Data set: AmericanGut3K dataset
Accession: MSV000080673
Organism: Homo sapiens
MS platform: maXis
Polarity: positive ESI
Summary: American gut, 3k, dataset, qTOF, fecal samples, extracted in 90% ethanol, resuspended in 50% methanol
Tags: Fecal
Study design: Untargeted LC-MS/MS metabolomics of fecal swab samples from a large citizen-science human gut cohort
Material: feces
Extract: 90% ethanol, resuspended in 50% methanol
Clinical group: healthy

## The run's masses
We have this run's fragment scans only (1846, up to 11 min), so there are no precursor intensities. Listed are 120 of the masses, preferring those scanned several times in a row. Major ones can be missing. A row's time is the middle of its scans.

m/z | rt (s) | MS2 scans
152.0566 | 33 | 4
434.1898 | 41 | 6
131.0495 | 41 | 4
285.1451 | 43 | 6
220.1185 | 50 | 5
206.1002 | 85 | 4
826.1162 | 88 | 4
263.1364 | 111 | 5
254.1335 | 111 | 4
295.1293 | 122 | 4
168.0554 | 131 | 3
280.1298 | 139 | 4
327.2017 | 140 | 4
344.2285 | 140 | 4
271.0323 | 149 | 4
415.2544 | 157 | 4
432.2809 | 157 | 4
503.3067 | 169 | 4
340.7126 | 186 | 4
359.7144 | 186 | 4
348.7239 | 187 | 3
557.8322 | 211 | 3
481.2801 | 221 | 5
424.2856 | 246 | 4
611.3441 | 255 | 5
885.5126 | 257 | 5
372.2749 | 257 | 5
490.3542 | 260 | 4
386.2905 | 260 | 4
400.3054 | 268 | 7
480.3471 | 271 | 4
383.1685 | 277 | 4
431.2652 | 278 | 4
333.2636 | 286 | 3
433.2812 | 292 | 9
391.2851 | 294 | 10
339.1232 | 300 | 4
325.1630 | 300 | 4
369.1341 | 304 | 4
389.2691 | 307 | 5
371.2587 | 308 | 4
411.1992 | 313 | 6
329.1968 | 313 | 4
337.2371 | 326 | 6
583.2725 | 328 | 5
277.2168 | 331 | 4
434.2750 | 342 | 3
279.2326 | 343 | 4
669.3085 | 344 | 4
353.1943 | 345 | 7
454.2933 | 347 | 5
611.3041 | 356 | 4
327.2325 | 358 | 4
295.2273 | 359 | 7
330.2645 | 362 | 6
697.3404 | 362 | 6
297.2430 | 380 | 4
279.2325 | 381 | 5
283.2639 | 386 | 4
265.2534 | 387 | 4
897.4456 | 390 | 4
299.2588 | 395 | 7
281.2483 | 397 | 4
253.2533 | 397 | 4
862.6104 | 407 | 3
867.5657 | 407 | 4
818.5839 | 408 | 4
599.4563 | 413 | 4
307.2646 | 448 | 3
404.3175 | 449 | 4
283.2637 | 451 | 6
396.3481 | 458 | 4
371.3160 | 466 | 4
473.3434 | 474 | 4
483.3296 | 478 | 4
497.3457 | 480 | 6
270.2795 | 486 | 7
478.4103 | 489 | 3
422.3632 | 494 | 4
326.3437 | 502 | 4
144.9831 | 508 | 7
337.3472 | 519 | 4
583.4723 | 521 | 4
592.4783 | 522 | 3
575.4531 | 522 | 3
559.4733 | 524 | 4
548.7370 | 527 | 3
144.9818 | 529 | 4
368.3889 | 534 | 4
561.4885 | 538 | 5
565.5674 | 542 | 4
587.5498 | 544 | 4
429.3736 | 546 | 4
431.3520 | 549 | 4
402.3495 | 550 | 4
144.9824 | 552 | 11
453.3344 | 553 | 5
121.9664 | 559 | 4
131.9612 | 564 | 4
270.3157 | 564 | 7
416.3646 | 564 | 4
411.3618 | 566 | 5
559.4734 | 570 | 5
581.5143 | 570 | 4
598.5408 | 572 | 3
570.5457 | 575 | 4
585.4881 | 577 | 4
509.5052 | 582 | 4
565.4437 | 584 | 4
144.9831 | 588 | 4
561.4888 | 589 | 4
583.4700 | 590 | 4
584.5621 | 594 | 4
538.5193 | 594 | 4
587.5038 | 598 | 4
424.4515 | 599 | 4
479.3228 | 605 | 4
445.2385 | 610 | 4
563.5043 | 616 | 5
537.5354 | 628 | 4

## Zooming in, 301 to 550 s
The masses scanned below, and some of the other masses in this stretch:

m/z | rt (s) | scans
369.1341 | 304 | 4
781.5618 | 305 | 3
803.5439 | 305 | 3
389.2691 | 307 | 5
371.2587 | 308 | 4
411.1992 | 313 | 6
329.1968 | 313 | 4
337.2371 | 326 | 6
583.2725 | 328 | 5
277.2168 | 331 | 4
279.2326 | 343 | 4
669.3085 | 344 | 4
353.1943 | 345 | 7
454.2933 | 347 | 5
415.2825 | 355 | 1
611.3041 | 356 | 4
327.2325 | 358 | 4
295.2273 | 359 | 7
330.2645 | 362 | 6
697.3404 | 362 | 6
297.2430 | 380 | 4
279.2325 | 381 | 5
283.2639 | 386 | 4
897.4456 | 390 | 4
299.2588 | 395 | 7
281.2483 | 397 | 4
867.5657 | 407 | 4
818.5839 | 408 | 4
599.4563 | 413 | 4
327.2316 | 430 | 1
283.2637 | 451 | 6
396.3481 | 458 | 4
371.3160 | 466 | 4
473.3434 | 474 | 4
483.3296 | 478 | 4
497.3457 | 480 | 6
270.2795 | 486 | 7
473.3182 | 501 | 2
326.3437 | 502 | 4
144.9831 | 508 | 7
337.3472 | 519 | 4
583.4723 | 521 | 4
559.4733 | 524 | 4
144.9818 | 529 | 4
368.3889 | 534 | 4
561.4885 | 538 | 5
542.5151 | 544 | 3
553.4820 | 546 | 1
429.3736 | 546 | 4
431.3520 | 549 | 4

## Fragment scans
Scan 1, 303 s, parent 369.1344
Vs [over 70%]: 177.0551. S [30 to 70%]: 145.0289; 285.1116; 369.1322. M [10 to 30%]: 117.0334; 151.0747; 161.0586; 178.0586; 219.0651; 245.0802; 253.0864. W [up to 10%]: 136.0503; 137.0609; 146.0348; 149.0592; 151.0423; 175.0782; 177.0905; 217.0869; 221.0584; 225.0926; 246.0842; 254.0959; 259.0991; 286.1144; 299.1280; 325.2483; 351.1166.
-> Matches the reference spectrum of curcumin. Formula C21H20O6, ion [M+H]+, structure COc1cc(C=CC(=O)CC(=O)C=Cc2ccc(O)c(OC)c2)ccc1O. Ambiguous: COc1cc(C=CC(=O)C=C(O)C=Cc2ccc(O)c(OC)c2)ccc1O fits too. (Diarylheptanoids).
Annotated peaks:
  369.1322: precursor
  299.1280: C18H19O4+ (loss of C3H2O2)
  253.0864: C16H13O3+
  225.0926: C15H13O2+
  219.0651: C12H11O4+
  217.0869: C13H13O3+
  177.0551: C10H9O3+
  145.0289: C9H5O2+
  137.0609: C8H9O2+
  117.0334: C8H5O+

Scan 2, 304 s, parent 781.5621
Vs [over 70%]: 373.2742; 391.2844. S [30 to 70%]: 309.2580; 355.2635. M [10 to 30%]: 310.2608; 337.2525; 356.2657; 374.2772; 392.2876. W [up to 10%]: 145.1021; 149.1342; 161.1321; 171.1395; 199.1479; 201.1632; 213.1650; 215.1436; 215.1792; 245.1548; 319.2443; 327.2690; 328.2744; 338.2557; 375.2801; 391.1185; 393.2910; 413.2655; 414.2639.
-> Composition C48H77O8+; not identified further. Likely class: Steroids and steroid derivatives.
Annotated peaks:
  391.2844: C24H39O4+
  373.2742: C24H37O3+
  355.2635: C24H35O2+
  337.2525: C24H33O+
  309.2580: C23H33+
  171.1395: C10H19O2+
  145.1021: C11H13+

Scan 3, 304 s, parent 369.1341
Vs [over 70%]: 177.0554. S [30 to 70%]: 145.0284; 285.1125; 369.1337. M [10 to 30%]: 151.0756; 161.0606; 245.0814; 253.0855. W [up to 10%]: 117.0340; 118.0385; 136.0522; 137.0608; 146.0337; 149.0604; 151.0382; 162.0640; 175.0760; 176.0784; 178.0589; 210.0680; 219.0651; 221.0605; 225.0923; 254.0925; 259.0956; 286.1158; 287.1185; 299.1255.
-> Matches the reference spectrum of curcumin. Formula C21H20O6, ion [M+H]+, structure C(=Cc1ccc(O)c(OC)c1)C(=O)CC(=O)C=Cc1ccc(O)c(OC)c1. The spectrum does not separate it from COc1cc(C=CC(=O)C=C(O)C=Cc2ccc(O)c(OC)c2)ccc1O. Compound class: Diarylheptanoids.
Annotated peaks:
  369.1337: precursor
  285.1125: C17H17O4+ (loss of C4H4O2)
  245.0814: C14H13O4+
  225.0923: C15H13O2+
  221.0605: C15H9O2+
  219.0651: C12H11O4+
  177.0554: C10H9O3+
  175.0760: C11H11O2+
  161.0606: C10H9O2+
  151.0756: C9H11O2+
  149.0604: C9H9O2+
  145.0284: C9H5O2+
  137.0608: C8H9O2+
  117.0340: C8H5O+

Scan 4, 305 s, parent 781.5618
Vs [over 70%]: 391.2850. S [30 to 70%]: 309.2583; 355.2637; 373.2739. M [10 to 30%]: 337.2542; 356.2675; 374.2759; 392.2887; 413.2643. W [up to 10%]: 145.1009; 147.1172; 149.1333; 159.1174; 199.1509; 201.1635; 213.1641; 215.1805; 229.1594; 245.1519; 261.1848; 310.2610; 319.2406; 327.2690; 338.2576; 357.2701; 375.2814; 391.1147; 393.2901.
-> Composition C48H77O8+; not identified further. Likely class: Steroids and steroid derivatives.
Annotated peaks:
  391.2850: C24H39O4+
  373.2739: C24H37O3+
  355.2637: C24H35O2+
  337.2542: C24H33O+
  309.2583: C23H33+
  215.1805: C16H23+
  145.1009: C11H13+

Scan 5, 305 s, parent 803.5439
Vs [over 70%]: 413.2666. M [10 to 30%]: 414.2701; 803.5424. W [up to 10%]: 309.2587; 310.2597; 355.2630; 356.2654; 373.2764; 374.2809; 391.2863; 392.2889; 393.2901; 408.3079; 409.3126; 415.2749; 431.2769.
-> Composition C48H76NaO8+; not identified further. Likely class: Steroids and steroid derivatives.
Annotated peaks:
  803.5424: precursor
  413.2666: C24H38NaO4+
  391.2863: C24H39O4+

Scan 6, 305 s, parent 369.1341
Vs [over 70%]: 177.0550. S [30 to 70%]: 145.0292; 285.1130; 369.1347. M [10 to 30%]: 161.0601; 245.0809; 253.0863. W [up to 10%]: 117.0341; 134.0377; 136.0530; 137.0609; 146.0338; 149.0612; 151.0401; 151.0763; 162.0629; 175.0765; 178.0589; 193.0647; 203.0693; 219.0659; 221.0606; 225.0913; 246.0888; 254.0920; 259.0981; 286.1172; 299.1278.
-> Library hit: curcumin; C21H20O6; [M+H]+; COc1cc(C=CC(=O)CC(=O)C=Cc2ccc(O)c(OC)c2)ccc1O. The isomer COc1cc(C=CC(=O)C=C(O)C=Cc2ccc(O)c(OC)c2)ccc1O fits about as well. Compound class: Diarylheptanoids.
Annotated peaks:
  369.1347: precursor
  299.1278: C18H19O4+ (loss of C3H2O2)
  285.1130: C17H17O4+ (loss of C4H4O2)
  259.0981: C15H15O4+
  253.0863: C16H13O3+
  245.0809: C14H13O4+
  225.0913: C15H13O2+
  221.0606: C15H9O2+
  219.0659: C12H11O4+
  193.0647: C14H9O+
  177.0550: C10H9O3+
  175.0765: C11H11O2+
  161.0601: C10H9O2+
  151.0763: C9H11O2+
  151.0401: C8H7O3+
  149.0612: C9H9O2+
  145.0292: C9H5O2+
  137.0609: C8H9O2+
  117.0341: C8H5O+

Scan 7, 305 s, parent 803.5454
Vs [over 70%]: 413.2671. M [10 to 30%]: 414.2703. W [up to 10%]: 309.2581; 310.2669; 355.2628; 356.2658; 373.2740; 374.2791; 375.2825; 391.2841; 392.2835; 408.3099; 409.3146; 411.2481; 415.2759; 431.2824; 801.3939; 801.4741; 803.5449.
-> Composition C48H76NaO8+; not identified further. Likely class: Steroids and steroid derivatives.
Annotated peaks:
  803.5449: precursor
  413.2671: C24H38NaO4+

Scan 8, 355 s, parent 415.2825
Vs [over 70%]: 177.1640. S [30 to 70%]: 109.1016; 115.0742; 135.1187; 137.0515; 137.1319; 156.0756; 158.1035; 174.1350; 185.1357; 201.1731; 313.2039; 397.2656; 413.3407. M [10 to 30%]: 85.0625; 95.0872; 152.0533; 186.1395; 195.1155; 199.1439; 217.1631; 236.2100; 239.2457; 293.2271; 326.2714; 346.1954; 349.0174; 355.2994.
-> Ion formula probably C24H40NaO4+.

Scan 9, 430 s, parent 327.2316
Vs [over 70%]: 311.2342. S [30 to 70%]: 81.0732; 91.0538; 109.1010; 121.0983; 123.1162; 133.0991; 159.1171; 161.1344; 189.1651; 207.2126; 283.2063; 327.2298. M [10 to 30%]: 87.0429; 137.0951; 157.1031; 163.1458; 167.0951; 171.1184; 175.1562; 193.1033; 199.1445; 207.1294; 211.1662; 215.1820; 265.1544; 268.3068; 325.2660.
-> Composition C20H32NaO2+; not identified further. This ion alone may not settle the call.

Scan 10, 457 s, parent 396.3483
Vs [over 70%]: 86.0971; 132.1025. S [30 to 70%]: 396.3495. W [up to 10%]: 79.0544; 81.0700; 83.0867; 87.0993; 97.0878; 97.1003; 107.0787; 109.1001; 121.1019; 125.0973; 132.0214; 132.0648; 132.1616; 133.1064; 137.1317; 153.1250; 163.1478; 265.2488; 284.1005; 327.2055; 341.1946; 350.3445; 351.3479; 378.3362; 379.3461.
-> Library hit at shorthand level: FA 18:1 amide of leucine | C24H45NO3 | [M+H]+. The chain is known only by its carbons and double bonds. (N-acyl amide).
Annotated peaks:
  396.3495: precursor
  350.3445: C23H44NO+ (loss of CH2O2)
  132.1025: C6H14NO2+
  121.1019: C9H13+
  86.0971: C5H12N+
  83.0867: C6H11+
  81.0700: C6H9+
  79.0544: C6H7+

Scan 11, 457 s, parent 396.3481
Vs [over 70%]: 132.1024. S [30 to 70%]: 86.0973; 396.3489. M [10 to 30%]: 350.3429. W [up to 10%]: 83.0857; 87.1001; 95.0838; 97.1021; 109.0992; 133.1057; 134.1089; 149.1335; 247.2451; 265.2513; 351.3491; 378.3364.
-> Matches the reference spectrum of FA 18:1 amide of leucine: C24H45NO3, ion [M+H]+. Belongs to N-acyl amide.
Annotated peaks:
  396.3489: precursor
  350.3429: C23H44NO+ (loss of CH2O2)
  149.1335: C11H17+
  132.1024: C6H14NO2+
  97.1021: C7H13+
  86.0973: C5H12N+
  83.0857: C6H11+

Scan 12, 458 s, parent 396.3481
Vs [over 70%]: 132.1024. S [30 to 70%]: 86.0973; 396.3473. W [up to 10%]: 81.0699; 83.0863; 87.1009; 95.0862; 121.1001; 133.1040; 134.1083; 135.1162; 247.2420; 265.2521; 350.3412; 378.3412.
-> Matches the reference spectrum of FA 18:1 amide of leucine: C24H45NO3, ion [M+H]+. Class: N-acyl amide.
Annotated peaks:
  396.3473: precursor
  247.2420: C18H31+
  132.1024: C6H14NO2+
  95.0862: C7H11+
  86.0973: C5H12N+
  83.0863: C6H11+
  81.0699: C6H9+

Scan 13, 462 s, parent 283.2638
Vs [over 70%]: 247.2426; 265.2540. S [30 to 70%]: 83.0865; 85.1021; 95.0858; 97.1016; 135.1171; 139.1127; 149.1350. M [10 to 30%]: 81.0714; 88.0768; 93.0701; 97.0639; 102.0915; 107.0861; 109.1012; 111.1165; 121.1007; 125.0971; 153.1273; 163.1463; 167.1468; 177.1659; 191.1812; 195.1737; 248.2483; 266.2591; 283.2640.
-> Composition C18H35O2+; not identified further.
Annotated peaks:
  283.2640: precursor
  265.2540: C18H33O+ (loss of H2O)
  247.2426: C18H31+ (loss of 2 H2O)
  153.1273: C10H17O+
  139.1127: C9H15O+
  135.1171: C10H15+
  125.0971: C8H13O+
  111.1165: C8H15+
  109.1012: C8H13+
  107.0861: C8H11+
  97.1016: C7H13+
  95.0858: C7H11+
  93.0701: C7H9+
  85.1021: C6H13+
  83.0865: C6H11+

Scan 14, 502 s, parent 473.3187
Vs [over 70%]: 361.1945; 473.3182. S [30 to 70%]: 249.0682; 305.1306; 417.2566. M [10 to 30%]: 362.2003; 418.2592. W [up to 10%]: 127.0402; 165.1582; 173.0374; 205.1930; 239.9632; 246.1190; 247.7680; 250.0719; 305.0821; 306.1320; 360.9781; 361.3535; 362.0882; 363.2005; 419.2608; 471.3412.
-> C29H46O3P+; most likely C29H45O3P as [M+H]+. No structure assigned. Likely class: Benzene and substituted derivatives.
Annotated peaks:
  473.3182: precursor
  417.2566: C25H38O3P+ (loss of C4H8)
  361.1945: C21H30O3P+
  305.1306: C17H22O3P+
  249.0682: C13H14O3P+
Candidates for C29H45O3P [M+H]+, with the chance of each:
  CC(C)(C)c1ccc(OP(C)(=O)Oc2ccc(C(C)(C)C)cc2C(C)(C)C)c(C(C)(C)C)c1 0.25
  bis(2,4-ditert-butylphenyl) methyl phosphite, COP(Oc1ccc(C(C)(C)C)cc1C(C)(C)C)Oc1ccc(C(C)(C)C)cc1C(C)(C)C 0.14
  Cc1cc(C(C)(C)C)c(OP(O)Oc2ccc(C(C)(C)C)cc2C(C)(C)C)c(C(C)(C)C)c1 0.11
  other 0.50

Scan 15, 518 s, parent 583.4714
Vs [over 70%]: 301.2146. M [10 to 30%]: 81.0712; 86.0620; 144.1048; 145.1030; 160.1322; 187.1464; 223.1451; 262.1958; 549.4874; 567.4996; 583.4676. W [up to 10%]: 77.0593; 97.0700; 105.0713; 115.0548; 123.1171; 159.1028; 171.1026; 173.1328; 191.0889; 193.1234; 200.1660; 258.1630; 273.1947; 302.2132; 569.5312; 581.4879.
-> Ion formula probably C36H64NaO4+.
Annotated peaks:
  583.4676: precursor
  301.2146: C18H30NaO2+
  193.1234: C12H17O2+
  173.1328: C13H17+
  171.1026: C9H15O3+
  159.1028: C8H15O3+
  123.1171: C9H15+
  115.0548: C9H7+
  105.0713: C8H9+
  81.0712: C6H9+
  77.0593: C3H9O2+
Candidates for C36H64O4 [M+Na]+, with the chance of each:
  CCCCCC=CCC=CCC=CCCCCC(=O)OC(CCCCCC)CCCCCCCCCCC(=O)O 0.20
  other 0.80

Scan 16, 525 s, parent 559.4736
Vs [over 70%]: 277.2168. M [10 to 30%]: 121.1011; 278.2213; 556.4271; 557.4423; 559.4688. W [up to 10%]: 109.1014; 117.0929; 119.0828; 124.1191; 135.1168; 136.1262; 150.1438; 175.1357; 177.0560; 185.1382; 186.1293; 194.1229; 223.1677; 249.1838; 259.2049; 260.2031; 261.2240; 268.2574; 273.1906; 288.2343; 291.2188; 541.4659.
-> Composition C36H63O4+; not identified further.
Annotated peaks:
  559.4688: precursor
  541.4659: C36H61O3+ (loss of H2O)
  277.2168: C18H29O2+
  177.0560: C10H9O3+
  135.1168: C10H15+
  121.1011: C9H13+
  109.1014: C8H13+

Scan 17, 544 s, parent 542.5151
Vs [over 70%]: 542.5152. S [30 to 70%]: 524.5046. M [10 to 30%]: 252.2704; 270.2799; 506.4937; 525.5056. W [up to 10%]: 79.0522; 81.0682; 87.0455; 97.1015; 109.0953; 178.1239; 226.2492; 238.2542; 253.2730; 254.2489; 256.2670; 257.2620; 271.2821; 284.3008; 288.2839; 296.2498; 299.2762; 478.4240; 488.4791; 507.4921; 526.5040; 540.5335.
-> C33H68NO4+; most likely C33H67NO4 as [M+H]+. No structure assigned. Likely class: Sphingolipids.
Annotated peaks:
  542.5152: precursor
  524.5046: C33H66NO3+ (loss of H2O)
  506.4937: C33H64NO2+ (loss of 2 H2O)
  270.2799: C17H36NO+
  254.2489: C16H32NO+
  252.2704: C17H34N+
  238.2542: C16H32N+
  178.1239: C11H16NO+

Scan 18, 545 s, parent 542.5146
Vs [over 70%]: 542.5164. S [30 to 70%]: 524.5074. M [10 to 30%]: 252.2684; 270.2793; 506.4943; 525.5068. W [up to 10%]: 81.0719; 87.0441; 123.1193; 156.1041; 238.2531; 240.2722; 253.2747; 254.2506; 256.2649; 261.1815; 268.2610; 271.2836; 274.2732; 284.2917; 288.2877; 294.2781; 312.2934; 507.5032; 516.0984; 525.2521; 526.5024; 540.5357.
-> C33H68NO4+; most likely C33H67NO4 as [M+H]+. No structure assigned. Likely class: Sphingolipids.
Annotated peaks:
  542.5164: precursor
  524.5074: C33H66NO3+ (loss of H2O)
  506.4943: C33H64NO2+ (loss of 2 H2O)
  270.2793: C17H36NO+
  256.2649: C16H34NO+
  252.2684: C17H34N+
  238.2531: C16H32N+
  87.0441: C4H7O2+

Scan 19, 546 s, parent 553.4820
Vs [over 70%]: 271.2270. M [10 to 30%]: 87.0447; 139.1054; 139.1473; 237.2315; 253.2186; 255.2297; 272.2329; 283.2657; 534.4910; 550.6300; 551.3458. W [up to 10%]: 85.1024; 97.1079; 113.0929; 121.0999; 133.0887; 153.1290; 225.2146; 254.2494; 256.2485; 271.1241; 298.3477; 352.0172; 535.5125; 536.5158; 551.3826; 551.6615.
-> Ion formula probably C34H65O5+.
Annotated peaks:
  283.2657: C18H35O2+
  271.2270: C16H31O3+
  253.2186: C16H29O2+
  153.1290: C10H17O+
  87.0447: C4H7O2+
  85.1024: C6H13+

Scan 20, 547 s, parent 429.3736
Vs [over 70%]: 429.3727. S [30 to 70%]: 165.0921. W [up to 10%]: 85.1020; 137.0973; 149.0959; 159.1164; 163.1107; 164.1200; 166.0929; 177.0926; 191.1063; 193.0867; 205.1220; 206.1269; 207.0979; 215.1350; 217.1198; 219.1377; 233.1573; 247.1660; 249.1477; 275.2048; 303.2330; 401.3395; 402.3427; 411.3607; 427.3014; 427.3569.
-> Composition C29H49O2+; not identified further.
Annotated peaks:
  429.3727: precursor
  303.2330: C20H31O2+
  177.0926: C11H13O2+
  165.0921: C10H13O2+
  149.0959: C10H13O+
  137.0973: C9H13O+
  85.1020: C6H13+

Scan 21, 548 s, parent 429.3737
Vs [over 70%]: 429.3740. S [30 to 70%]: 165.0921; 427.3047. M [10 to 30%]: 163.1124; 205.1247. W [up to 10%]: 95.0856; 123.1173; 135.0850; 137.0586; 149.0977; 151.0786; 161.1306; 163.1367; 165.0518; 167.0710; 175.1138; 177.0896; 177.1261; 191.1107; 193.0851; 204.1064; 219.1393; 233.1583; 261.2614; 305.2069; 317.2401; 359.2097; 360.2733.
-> Composition C29H49O2+; not identified further.
Annotated peaks:
  429.3740: precursor
  219.1393: C14H19O2+
  165.0921: C10H13O2+
  163.1124: C11H15O+
  149.0977: C10H13O+
  123.1173: C9H15+
  95.0856: C7H11+

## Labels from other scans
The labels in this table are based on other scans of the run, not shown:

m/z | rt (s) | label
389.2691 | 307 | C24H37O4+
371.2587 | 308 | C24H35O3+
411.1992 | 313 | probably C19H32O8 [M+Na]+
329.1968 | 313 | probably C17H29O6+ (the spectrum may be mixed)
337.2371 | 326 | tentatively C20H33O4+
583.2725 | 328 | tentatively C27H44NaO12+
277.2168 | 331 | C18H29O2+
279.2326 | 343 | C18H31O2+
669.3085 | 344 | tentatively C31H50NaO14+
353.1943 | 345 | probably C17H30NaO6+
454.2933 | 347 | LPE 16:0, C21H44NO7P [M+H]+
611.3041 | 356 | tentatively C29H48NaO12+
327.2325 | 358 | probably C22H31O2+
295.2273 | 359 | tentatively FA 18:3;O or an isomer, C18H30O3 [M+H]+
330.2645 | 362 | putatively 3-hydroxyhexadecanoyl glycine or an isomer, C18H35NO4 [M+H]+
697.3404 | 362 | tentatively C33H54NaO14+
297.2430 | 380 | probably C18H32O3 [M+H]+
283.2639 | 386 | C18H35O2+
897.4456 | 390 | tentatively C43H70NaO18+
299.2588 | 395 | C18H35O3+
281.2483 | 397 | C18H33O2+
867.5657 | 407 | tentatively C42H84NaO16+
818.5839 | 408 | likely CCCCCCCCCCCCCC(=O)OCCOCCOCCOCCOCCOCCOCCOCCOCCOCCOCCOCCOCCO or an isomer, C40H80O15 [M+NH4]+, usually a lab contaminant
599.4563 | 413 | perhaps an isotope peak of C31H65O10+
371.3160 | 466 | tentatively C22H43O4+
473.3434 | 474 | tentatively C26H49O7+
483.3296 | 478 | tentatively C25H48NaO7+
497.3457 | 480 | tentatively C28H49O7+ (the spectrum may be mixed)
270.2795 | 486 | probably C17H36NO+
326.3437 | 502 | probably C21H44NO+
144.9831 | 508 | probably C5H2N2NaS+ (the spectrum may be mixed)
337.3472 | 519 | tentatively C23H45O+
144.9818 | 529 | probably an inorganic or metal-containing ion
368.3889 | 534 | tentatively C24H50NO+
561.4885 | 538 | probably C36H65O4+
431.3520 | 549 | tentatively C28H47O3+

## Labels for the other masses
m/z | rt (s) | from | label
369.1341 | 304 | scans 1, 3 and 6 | putatively curcumin or an isomer, C21H20O6 [M+H]+
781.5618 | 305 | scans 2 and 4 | C48H77O8+
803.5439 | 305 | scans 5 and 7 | C48H76NaO8+
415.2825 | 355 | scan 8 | tentatively C24H40NaO4+
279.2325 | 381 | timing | probably [M+H-H2O]+ of the molecule that gives 297.2430 (C18H32O3)
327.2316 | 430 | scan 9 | probably C20H32NaO2+
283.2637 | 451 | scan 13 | C18H35O2+
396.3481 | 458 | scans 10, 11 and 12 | putatively FA 18:1 amide of leucine, C24H45NO3 [M+H]+
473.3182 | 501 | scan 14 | probably C29H45O3P [M+H]+
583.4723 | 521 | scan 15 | tentatively C36H64NaO4+
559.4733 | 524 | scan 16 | C36H63O4+
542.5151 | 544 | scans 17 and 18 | probably C33H67NO4 [M+H]+
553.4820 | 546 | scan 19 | tentatively C34H65O5+
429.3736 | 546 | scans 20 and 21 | C29H49O2+

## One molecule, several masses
- At 380 s, 2 masses probably come from one molecule, C18H32O3: 297.2430 [M+H]+ and 279.2325 [M+H-H2O]+.